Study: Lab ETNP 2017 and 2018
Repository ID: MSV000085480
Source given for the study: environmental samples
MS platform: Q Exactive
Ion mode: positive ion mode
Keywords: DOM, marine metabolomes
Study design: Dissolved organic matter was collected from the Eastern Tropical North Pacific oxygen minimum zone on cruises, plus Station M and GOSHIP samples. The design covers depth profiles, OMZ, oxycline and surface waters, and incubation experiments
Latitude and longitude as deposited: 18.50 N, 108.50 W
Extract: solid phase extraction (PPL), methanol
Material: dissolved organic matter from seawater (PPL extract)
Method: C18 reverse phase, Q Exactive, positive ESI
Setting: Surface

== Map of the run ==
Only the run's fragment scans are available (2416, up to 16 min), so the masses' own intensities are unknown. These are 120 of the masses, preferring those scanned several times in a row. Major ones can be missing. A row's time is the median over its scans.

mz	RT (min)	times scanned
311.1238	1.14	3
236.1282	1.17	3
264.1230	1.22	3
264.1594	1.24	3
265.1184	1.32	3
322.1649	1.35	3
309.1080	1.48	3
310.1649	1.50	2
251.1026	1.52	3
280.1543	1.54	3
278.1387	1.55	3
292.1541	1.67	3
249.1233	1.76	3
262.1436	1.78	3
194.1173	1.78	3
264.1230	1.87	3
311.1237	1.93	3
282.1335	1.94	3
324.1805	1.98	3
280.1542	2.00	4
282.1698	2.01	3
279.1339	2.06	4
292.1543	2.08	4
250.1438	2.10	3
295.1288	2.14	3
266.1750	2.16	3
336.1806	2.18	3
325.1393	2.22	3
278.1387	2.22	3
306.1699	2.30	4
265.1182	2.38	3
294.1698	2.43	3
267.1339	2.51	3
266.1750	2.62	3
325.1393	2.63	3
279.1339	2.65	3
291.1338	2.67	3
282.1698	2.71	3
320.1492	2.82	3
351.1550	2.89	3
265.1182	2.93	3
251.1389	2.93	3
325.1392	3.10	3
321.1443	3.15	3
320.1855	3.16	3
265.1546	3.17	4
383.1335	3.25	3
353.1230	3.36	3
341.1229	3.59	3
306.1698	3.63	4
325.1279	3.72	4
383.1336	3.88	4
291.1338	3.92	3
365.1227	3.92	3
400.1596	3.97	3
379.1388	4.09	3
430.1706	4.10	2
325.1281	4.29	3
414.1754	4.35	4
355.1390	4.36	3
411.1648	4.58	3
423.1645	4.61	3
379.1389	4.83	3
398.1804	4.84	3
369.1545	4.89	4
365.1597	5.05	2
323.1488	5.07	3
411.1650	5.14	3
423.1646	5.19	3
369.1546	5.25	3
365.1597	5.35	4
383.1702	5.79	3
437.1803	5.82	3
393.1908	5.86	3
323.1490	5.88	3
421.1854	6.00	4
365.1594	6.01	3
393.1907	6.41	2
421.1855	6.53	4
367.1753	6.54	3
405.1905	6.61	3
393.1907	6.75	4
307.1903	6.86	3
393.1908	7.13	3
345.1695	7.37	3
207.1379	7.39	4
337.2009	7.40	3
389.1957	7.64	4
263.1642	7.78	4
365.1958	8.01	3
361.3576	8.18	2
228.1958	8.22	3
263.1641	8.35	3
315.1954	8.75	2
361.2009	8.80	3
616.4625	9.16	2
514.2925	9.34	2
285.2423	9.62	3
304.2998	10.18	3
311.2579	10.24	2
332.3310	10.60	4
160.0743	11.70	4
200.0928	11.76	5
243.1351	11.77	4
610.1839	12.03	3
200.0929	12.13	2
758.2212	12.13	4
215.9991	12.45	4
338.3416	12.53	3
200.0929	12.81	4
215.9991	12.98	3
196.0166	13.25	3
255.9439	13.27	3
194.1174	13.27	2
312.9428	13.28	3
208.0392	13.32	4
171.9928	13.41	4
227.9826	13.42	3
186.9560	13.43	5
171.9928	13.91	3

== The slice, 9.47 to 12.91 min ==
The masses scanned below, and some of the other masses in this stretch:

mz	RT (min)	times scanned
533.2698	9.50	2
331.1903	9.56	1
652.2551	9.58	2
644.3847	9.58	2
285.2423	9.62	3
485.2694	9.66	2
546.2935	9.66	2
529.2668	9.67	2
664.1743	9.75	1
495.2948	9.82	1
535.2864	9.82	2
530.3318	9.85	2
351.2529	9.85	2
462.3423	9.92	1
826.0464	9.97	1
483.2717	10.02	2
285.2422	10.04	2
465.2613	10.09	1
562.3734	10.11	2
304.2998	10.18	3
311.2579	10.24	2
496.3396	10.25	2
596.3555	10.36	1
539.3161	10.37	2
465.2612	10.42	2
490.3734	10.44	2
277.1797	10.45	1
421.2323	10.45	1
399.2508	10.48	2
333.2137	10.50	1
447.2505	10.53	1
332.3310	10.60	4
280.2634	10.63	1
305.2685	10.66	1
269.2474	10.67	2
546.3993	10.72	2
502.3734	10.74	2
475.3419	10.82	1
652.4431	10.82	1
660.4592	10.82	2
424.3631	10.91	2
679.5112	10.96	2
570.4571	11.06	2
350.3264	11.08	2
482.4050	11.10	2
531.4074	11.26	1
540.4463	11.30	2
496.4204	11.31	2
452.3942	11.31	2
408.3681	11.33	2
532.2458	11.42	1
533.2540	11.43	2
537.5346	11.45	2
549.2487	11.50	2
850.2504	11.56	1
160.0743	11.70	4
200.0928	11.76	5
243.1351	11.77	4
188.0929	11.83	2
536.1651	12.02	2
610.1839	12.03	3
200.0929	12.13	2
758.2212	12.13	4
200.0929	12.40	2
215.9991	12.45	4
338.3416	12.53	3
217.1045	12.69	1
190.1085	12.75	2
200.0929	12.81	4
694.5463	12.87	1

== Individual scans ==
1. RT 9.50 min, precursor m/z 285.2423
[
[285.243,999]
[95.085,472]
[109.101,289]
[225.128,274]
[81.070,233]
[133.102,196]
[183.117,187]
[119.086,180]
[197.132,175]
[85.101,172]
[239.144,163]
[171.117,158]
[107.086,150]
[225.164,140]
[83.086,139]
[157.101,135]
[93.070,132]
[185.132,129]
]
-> Tentative composition C17H33O3+.

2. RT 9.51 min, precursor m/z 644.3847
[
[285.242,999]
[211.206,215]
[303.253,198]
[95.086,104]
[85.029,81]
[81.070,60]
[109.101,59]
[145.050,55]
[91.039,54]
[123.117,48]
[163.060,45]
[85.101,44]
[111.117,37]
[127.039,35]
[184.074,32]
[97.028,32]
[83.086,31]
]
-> Tentative composition C29H58NO14+.
Peaks: 81.070: C6H9+; 85.029: C4H5O2+; 85.101: C6H13+; 91.039: C3H7O3+; 95.086: C7H11+; 109.101: C8H13+; 123.117: C9H15+; 145.050: C6H9O4+; 163.060: C6H11O5+; 211.206: C14H27O+; 285.242: C17H33O3+; 303.253: C17H35O4+

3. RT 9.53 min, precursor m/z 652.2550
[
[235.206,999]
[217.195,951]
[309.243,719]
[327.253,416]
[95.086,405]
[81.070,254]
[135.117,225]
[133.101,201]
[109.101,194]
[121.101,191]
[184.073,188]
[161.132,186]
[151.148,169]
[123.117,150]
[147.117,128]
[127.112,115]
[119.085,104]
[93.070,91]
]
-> Small ions: 161.132 C12H17+, 151.148 C11H19+, 147.117 C11H15+, 135.117 C10H15+, 127.112 C8H15O+, 123.117 C9H15+, 121.101 C9H13+, 119.085 C9H11+, 109.101 C8H13+, 95.086 C7H11+, 93.070 C7H9+, 81.070 C6H9+. Tentative formulas, best first: C38H38NO9+ 0.14.

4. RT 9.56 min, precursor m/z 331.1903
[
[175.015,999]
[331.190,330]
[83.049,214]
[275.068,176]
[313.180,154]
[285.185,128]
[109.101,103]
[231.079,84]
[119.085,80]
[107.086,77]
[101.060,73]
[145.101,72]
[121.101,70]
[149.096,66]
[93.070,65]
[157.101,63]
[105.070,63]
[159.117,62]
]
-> Composition C20H27O4+; not identified further.

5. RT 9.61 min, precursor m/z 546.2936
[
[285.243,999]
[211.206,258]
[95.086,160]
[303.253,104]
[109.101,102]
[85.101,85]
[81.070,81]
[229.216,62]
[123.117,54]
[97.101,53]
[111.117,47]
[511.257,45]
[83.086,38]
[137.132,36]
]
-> A weak lead: SQMG 14:0, C23H44O11S, [M+NH4]+. (p = 0.67).
Peaks: 81.070: C6H9+; 85.101: C6H13+; 95.086: C7H11+; 97.101: C7H13+; 109.101: C8H13+; 111.117: C8H15+; 123.117: C9H15+; 211.206: C14H27O+; 229.216: C14H29O2+; 285.243: C17H33O3+; 303.253: C17H35O4+; 511.257: C23H43O10S+ (loss of H2O + NH3)

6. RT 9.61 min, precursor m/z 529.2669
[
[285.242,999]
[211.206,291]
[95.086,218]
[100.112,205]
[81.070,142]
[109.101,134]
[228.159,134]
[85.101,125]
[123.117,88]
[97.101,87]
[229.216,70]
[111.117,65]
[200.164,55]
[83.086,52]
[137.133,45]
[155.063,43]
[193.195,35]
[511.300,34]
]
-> Appears at about the same time as scan 5, and the two masses fit one molecule, C23H44O11S, as [M+NH4]+ there and [M+H]+ here. Likely the lipid SQMG 14:0 (C23H44O11S, [M+H]+). (p = 0.81).
Peaks: 81.070: C6H9+; 83.086: C6H11+; 85.101: C6H13+; 95.086: C7H11+; 97.101: C7H13+; 109.101: C8H13+; 111.117: C8H15+; 123.117: C9H15+; 137.133: C10H17+; 211.206: C14H27O+; 229.216: C14H29O2+; 285.242: C17H33O3+

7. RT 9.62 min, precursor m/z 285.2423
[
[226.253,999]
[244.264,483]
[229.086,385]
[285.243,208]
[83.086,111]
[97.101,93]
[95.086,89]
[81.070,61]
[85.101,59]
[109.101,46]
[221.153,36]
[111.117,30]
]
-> Composition C17H33O3+; not identified further. A better scan would help confirm this. Much of the strong signal is not assigned to this ion.

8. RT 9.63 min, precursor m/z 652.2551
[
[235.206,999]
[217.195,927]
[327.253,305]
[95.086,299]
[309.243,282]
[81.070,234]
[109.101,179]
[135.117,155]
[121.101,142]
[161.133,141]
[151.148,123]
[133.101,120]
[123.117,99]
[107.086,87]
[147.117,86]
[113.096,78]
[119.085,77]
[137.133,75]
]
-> Small ions: 161.133 C12H17+, 151.148 C11H19+, 147.117 C11H15+, 137.133 C10H17+, 135.117 C10H15+, 123.117 C9H15+, 121.101 C9H13+, 119.085 C9H11+, 113.096 C7H13O+, 109.101 C8H13+, 107.086 C8H11+, 95.086 C7H11+, 81.070 C6H9+. Tentative formulas, best first: C26H42N3O16+ 0.22.

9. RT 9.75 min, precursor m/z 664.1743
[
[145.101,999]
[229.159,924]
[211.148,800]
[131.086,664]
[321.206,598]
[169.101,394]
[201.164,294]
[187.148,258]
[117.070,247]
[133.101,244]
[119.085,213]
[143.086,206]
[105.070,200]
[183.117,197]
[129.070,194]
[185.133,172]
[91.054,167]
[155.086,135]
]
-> Small ions: 169.101 C13H13+, 155.086 C12H11+, 143.086 C11H11+, 131.086 C10H11+, 129.070 C10H9+, 119.085 C9H11+, 117.070 C9H9+, 105.070 C8H9+, 91.054 C7H7+. Commonly read as 91.054 (benzyl or tropylium), though other structures fit.

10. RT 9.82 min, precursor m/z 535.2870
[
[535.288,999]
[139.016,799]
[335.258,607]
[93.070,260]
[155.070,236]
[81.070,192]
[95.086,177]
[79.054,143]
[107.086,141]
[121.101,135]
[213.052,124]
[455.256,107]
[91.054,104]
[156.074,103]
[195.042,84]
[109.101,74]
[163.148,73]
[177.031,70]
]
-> C27H44NaO9+; most likely C27H44O9 as [M+Na]+. No structure assigned. Another ion of the same compound would help confirm this. (p = 0.89).
Peaks: 79.054: C6H7+; 81.070: C6H9+; 91.054: C7H7+; 93.070: C7H9+; 95.086: C7H11+; 107.086: C8H11+; 109.101: C8H13+; 121.101: C9H13+; 155.070: C8H11O3+; 163.148: C12H19+; 213.052: C11H10NaO3+; 335.258: C21H35O3+; 535.288: C27H44NaO9+ (precursor)

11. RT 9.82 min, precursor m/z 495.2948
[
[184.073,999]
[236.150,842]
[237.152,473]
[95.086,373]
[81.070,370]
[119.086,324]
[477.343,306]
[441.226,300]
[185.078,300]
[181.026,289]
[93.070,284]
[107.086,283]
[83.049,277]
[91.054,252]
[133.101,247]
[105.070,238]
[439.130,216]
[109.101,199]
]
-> Small ions: 119.086 C9H11+, 109.101 C8H13+, 107.086 C8H11+, 105.070 C8H9+, 95.086 C7H11+, 93.070 C7H9+, 91.054 C7H7+, 83.049 C5H7O+, 81.070 C6H9+. Commonly read as 91.054 (benzyl or tropylium), though other structures fit.

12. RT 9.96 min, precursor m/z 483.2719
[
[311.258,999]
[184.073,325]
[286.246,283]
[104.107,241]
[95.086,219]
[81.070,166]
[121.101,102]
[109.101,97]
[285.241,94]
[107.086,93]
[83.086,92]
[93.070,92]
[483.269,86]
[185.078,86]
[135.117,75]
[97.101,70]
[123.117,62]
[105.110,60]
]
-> Small ions: 135.117 C10H15+, 123.117 C9H15+, 121.101 C9H13+, 109.101 C8H13+, 107.086 C8H11+, 104.107 C5H14NO+, 97.101 C7H13+, 95.086 C7H11+, 93.070 C7H9+, 83.086 C6H11+, 81.070 C6H9+. Commonly read as 104.107 (choline), though other structures fit.

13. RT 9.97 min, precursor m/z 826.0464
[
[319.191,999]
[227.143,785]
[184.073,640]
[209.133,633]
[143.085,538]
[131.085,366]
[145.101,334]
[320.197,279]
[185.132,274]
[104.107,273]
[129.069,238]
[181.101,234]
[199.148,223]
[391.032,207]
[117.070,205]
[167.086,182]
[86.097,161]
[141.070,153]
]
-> Small ions: 167.086 C13H11+, 143.085 C11H11+, 141.070 C11H9+, 131.085 C10H11+, 117.070 C9H9+, 104.107 C5H14NO+, 86.097 C5H12N+. Commonly read as 104.107 (choline), though other structures fit.

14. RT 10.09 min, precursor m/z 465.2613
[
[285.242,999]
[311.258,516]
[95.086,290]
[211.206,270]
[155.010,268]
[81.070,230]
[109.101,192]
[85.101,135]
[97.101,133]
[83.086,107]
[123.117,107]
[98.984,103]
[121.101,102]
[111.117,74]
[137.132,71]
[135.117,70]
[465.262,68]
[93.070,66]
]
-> A weak lead: LPG 16:1, C22H43O9P, [M+H-H2O]+. (p = 0.57).
Peaks: 81.070: C6H9+; 83.086: C6H11+; 85.101: C6H13+; 93.070: C7H9+; 95.086: C7H11+; 97.101: C7H13+; 98.984: H4O4P+; 109.101: C8H13+; 111.117: C8H15+; 121.101: C9H13+; 123.117: C9H15+; 135.117: C10H15+; 137.132: C10H17+; 155.010: C3H8O5P+; 211.206: C14H27O+; 285.242: C17H33O3+ (loss of C5H9O5P); 311.258: C19H35O3+ (loss of C3H7O5P); 465.262: C22H42O8P+ (precursor)

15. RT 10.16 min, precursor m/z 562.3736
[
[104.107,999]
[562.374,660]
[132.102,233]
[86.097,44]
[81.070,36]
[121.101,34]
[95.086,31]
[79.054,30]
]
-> [M+H]+ of C32H51NO7; a weak lead is LDGCC 22:6, CCC=CCC=CCC=CCC=CCC=CCC=CCCC(=O)OCC(O)COC(OCC[N+](C)(C)C)C(=O)[O-] or something close to it. (p = 0.65).
Peaks: 86.097: C5H12N+; 104.107: C5H14NO+; 132.102: C6H14NO2+; 562.374: C32H52NO7+ (precursor)

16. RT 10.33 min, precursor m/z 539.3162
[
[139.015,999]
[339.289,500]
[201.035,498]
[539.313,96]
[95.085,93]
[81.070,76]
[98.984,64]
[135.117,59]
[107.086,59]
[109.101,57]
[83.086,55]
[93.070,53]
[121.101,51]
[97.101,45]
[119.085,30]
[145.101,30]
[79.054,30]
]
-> Tentative composition C26H52O7PS+. (p = 0.61).
Peaks: 81.070: C6H9+; 83.086: C6H11+; 93.070: C7H9+; 95.085: C7H11+; 97.101: C7H13+; 98.984: H4O4P+; 107.086: C8H11+; 109.101: C8H13+; 121.101: C9H13+; 135.117: C10H15+; 139.015: C3H8O4P+; 201.035: C5H14O4PS+; 339.289: C21H39O3+; 539.313: C26H52O7PS+ (precursor)

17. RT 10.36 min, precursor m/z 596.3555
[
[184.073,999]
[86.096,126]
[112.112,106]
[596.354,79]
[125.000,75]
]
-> Tentative formulas, best first: C28H55NO10P+ 0.64; C33H51NNaO7+ 0.28. Under C28H55NO10P+: fragment formulas: 184.073 C5H15NO4P+, 125.000 C2H6O4P+, 112.112 C7H14N+, 86.096 C5H12N+.

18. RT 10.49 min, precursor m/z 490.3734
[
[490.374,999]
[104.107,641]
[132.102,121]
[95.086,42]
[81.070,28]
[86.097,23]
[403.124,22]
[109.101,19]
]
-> [M+H]+ of C26H51NO7; probably LDGCC 16:0, CCCCCCCCCCCCCCCC(=O)OCC(O)COC(OCC[N+](C)(C)C)C(=O)[O-] or a near isomer. (p = 0.80).
Peaks: 81.070: C6H9+; 95.086: C7H11+; 104.107: C5H14NO+; 132.102: C6H14NO2+; 490.374: C26H52NO7+ (precursor)

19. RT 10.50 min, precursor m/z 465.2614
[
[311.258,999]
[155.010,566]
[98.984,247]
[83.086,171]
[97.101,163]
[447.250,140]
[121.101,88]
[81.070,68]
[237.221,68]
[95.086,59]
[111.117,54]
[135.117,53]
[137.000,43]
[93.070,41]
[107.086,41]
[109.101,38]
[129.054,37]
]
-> Tentative composition C22H42O8P+. (p = 0.81).
Peaks: 81.070: C6H9+; 83.086: C6H11+; 93.070: C7H9+; 95.086: C7H11+; 97.101: C7H13+; 98.984: H4O4P+; 107.086: C8H11+; 111.117: C8H15+; 121.101: C9H13+; 135.117: C10H15+; 137.000: C3H6O4P+; 155.010: C3H8O5P+; 237.221: C16H29O+; 311.258: C19H35O3+ (loss of C3H7O5P); 447.250: C22H40O7P+ (loss of H2O)

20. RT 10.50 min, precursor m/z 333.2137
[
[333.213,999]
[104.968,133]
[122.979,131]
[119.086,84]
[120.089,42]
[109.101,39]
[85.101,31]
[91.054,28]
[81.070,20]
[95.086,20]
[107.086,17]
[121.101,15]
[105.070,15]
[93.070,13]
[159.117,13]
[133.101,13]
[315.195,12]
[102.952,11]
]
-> Small ions: 121.101 C9H13+, 119.086 C9H11+, 109.101 C8H13+, 107.086 C8H11+, 105.070 C8H9+, 95.086 C7H11+, 93.070 C7H9+, 91.054 C7H7+, 85.101 C6H13+, 81.070 C6H9+. Commonly read as 91.054 (benzyl or tropylium), though other structures fit.

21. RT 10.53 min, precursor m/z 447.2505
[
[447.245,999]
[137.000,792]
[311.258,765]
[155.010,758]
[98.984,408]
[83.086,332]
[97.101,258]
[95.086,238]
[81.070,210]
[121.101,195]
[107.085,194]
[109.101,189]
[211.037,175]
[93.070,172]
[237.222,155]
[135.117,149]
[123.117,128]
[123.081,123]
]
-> Small ions: 135.117 C10H15+, 123.117 C9H15+, 123.081 C8H11O+, 121.101 C9H13+, 109.101 C8H13+, 107.085 C8H11+, 97.101 C7H13+, 95.086 C7H11+, 93.070 C7H9+, 83.086 C6H11+, 81.070 C6H9+. Tentative formulas, best first: C22H40O7P+ 0.42.

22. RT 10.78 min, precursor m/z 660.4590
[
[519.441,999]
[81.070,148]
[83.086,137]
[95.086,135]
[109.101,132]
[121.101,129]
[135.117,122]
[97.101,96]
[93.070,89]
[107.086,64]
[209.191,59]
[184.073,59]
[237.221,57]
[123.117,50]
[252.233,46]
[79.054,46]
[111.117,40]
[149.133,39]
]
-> Composition C35H67NO8P+; not identified further. (p = 1.00). Likely class: Glycerophospholipids.
Peaks: 79.054: C6H7+; 81.070: C6H9+; 83.086: C6H11+; 93.070: C7H9+; 95.086: C7H11+; 97.101: C7H13+; 107.086: C8H11+; 109.101: C8H13+; 121.101: C9H13+; 123.117: C9H15+; 135.117: C10H15+; 184.073: C5H15NO4P+; 209.191: C14H25O+; 237.221: C16H29O+; 252.233: C16H30NO+; 519.441: C33H59O4+ (loss of C2H8NO4P)

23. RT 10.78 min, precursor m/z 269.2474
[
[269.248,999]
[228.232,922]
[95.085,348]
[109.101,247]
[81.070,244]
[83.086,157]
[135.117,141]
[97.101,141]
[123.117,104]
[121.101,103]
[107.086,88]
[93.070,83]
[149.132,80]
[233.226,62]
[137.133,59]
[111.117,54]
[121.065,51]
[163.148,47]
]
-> Composition C17H33O2+; not identified further. (p = 1.00).
Peaks: 81.070: C6H9+ (loss of C11H24O2); 83.086: C6H11+ (loss of C11H22O2); 93.070: C7H9+; 95.085: C7H11+ (loss of C10H22O2); 97.101: C7H13+ (loss of C10H20O2); 107.086: C8H11+; 109.101: C8H13+ (loss of C9H20O2); 111.117: C8H15+ (loss of C9H18O2); 121.101: C9H13+; 123.117: C9H15+ (loss of C8H18O2); 135.117: C10H15+; 137.133: C10H17+ (loss of C7H16O2); 233.226: C17H29+ (loss of 2 H2O); 269.248: C17H33O2+ (precursor)

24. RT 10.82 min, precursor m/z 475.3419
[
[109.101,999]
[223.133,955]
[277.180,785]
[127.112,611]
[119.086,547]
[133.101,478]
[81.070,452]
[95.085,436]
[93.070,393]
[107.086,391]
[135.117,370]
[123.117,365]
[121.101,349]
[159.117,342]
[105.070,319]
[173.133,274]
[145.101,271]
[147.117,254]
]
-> Composition C29H47O5+; not identified further. (p = 0.98).
Peaks: 81.070: C6H9+; 93.070: C7H9+; 95.085: C7H11+; 105.070: C8H9+; 107.086: C8H11+; 109.101: C8H13+; 119.086: C9H11+; 121.101: C9H13+; 123.117: C9H15+; 127.112: C8H15O+; 135.117: C10H15+; 147.117: C11H15+; 159.117: C12H15+; 173.133: C13H17+; 223.133: C13H19O3+; 277.180: C17H25O3+ (loss of C12H22O2)

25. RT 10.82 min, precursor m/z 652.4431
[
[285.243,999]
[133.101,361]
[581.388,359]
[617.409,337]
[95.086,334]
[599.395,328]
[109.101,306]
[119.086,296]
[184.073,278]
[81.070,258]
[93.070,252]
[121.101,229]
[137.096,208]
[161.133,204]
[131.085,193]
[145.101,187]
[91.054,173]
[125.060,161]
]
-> Tentative composition C36H62NO9+. (p = 0.77).
Peaks: 81.070: C6H9+; 91.054: C7H7+; 93.070: C7H9+; 95.086: C7H11+; 109.101: C8H13+; 119.086: C9H11+; 121.101: C9H13+; 125.060: C7H9O2+; 131.085: C10H11+; 137.096: C9H13O+; 161.133: C12H17+; 285.243: C17H33O3+; 599.395: C36H55O7+ (loss of 2 H2O + NH3)

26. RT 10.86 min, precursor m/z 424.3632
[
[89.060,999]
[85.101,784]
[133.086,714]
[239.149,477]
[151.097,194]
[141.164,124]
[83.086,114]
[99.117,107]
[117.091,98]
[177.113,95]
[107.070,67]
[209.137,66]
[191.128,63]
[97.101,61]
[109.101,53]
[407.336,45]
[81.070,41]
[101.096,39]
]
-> [M+NH4]+ of C22H46O6; probably Laureth-5, CCCCCCCCCCCCOCCOCCOCCOCCOCCO or a near isomer. (p = 0.79).
Peaks: 81.070: C6H9+; 83.086: C6H11+; 85.101: C6H13+; 97.101: C7H13+; 99.117: C7H15+; 107.070: C4H11O3+; 109.101: C8H13+; 117.091: C6H13O2+; 141.164: C10H21+; 151.097: C6H15O4+; 191.128: C9H19O4+; 209.137: C9H21O5+; 239.149: C10H23O6+ (loss of C12H27N); 407.336: C22H47O6+ (loss of NH3)

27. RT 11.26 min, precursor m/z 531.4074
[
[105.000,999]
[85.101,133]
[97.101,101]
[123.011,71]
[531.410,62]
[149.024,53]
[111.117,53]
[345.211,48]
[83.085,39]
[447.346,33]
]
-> C30H59O5S+; most likely C30H58O5S as [M+H]+. No structure assigned. (p = 0.96). Likely class: Carboxylic acids and derivatives.
Peaks: 85.101: C6H13+; 97.101: C7H13+; 105.000: C3H5O2S+; 111.117: C8H15+; 123.011: C3H7O3S+; 531.410: C30H59O5S+ (precursor)
Chance of each structure for C30H58O5S [M+H]+: Didodecyl 3,3'-sulphinylbispropionate, CCCCCCCCCCCCOC(=O)CC[S+]([O-])CCC(=O)OCCCCCCCCCCCC: 44%; CCCCCCCCCCCCOC(=O)CCSCCC(=O)OCCCCCCC(O)CCCCC: 4%; CCCCCCCCCCCCOC(=O)CCSCC(O)C(=O)OCCCCCCCCCCCC: 3%; CCCCCCCCCCCCOC(=O)CCSCCC(=O)OCCCCCCCCCCCCO (in silico): 3%; something else: 46%

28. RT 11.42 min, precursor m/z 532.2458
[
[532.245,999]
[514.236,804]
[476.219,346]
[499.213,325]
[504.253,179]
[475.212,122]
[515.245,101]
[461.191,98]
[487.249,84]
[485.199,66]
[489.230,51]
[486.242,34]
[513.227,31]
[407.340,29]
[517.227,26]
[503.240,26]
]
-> Ion C28H31FN7O3+; neutral C28H30FN7O3, RDBE 17; structure open.
Peaks: 476.219: C28H26N7O+; 486.242: C27H29FN7O+ (loss of CH2O2); 487.249: C27H30FN7O+•; 499.213: C27H26FN7O2+•; 504.253: C27H31FN7O2+ (loss of CO); 514.236: C28H29FN7O2+ (loss of H2O); 515.245: C28H30FN7O2+•; 532.245: C28H31FN7O3+ (precursor)

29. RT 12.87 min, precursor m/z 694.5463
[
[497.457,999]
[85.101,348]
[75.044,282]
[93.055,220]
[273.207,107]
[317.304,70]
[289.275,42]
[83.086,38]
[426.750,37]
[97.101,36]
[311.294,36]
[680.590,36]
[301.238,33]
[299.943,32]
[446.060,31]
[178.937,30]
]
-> Tentative formulas, best first: C37H76NO10+ 0.81. If right, neutral C37H72O10, [M+NH4]+. Under C37H76NO10+: assigned ions: 497.457 C31H61O4+, 317.304 C19H41O3+, 273.207 C15H29O4+, 93.055 C3H9O3+, 85.101 C6H13+, 75.044 C3H7O2+.

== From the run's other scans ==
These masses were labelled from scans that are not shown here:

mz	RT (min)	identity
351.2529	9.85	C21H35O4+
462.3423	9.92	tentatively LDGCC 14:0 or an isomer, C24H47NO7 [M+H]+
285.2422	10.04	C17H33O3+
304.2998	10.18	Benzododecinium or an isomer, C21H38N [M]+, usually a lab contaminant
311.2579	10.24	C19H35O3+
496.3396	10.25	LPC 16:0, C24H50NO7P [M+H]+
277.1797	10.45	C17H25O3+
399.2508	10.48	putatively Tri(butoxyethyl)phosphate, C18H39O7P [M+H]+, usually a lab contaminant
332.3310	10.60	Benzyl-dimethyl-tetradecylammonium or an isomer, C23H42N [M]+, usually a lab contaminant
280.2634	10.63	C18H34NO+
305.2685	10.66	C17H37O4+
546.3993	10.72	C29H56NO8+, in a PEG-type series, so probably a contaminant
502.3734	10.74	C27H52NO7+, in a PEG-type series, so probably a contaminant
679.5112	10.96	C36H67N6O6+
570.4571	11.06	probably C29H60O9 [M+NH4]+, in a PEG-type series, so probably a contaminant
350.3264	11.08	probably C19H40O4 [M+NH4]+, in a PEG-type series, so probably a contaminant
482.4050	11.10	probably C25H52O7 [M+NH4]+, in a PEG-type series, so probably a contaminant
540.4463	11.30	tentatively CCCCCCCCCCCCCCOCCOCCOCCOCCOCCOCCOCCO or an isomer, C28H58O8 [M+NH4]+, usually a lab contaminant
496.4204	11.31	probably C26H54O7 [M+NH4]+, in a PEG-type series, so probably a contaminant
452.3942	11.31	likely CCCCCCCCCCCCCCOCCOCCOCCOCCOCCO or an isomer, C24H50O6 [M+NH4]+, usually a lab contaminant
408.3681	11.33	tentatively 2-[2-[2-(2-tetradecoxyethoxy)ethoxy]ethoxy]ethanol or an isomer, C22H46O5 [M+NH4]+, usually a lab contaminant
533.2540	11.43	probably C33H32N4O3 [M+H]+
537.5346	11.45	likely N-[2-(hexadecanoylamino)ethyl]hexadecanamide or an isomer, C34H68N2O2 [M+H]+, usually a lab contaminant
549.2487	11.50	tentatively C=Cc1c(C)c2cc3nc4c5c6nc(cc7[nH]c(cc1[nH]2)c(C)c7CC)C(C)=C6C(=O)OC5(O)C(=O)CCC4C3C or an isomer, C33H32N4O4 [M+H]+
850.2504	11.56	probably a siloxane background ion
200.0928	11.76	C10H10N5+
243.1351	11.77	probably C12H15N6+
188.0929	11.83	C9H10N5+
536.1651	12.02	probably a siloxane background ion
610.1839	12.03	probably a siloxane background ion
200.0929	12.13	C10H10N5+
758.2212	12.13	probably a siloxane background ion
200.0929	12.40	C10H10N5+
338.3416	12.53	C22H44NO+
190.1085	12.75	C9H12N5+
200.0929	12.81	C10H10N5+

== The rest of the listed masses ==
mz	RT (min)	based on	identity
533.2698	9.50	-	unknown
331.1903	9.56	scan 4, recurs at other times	probably C20H27O4+ (perhaps background, or a peak's tail)
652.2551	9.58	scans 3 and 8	unknown
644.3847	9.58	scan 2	tentatively C29H58NO14+
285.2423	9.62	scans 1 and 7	tentatively C17H33O3+
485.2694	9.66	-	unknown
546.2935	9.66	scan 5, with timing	probably [M+NH4]+ of the molecule that gives 529.2668 (likely SQMG 14:0)
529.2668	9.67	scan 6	likely SQMG 14:0, C23H44O11S [M+H]+
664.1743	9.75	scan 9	unknown
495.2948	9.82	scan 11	unknown
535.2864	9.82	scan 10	probably C27H44O9 [M+Na]+
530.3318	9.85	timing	probably [M+NH4]+ of the molecule that gives 535.2864 (C27H44O9)
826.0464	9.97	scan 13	unknown
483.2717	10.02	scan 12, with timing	probably [M+H]+ of the molecule that gives 465.2613 (tentatively LPG 16:1)
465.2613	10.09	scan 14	tentatively LPG 16:1, C22H43O9P [M+H-H2O]+
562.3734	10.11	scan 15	tentatively LDGCC 22:6 or an isomer, C32H51NO7 [M+H]+
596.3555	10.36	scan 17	unknown
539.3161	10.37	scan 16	tentatively C26H52O7PS+
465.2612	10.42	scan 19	tentatively C22H42O8P+
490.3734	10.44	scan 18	likely LDGCC 16:0 or an isomer, C26H51NO7 [M+H]+
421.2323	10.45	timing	probably [M+Na]+ of the molecule that gives 399.2508 (putatively Tri(butoxyethyl)phosphate), usually a lab contaminant
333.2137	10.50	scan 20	unknown
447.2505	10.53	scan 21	unknown
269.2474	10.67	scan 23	C17H33O2+
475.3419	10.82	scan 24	C29H47O5+
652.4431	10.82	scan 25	tentatively C36H62NO9+
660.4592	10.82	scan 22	C35H67NO8P+
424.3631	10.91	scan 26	likely Laureth-5 or an isomer, C22H46O6 [M+NH4]+, usually a lab contaminant
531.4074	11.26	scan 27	probably C30H58O5S [M+H]+
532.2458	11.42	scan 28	C28H31FN7O3+
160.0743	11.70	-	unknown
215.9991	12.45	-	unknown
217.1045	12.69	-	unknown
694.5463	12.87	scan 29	unknown

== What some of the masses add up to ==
- At 9.67 min, 2 masses probably come from one molecule, likely SQMG 14:0 (C23H44O11S): 529.2668 [M+H]+ and 546.2935 [M+NH4]+.
- At 9.82 min, 2 masses probably come from one molecule, C27H44O9: 535.2864 [M+Na]+ and 530.3318 [M+NH4]+.
- At 10.09 min, 2 masses probably come from one molecule, tentatively LPG 16:1 (C22H43O9P): 465.2613 [M+H-H2O]+ and 483.2717 [M+H]+.
- At 10.48 min, 2 masses probably come from one molecule, putatively Tri(butoxyethyl)phosphate (C18H39O7P), usually a lab contaminant: 399.2508 [M+H]+ and 421.2323 [M+Na]+.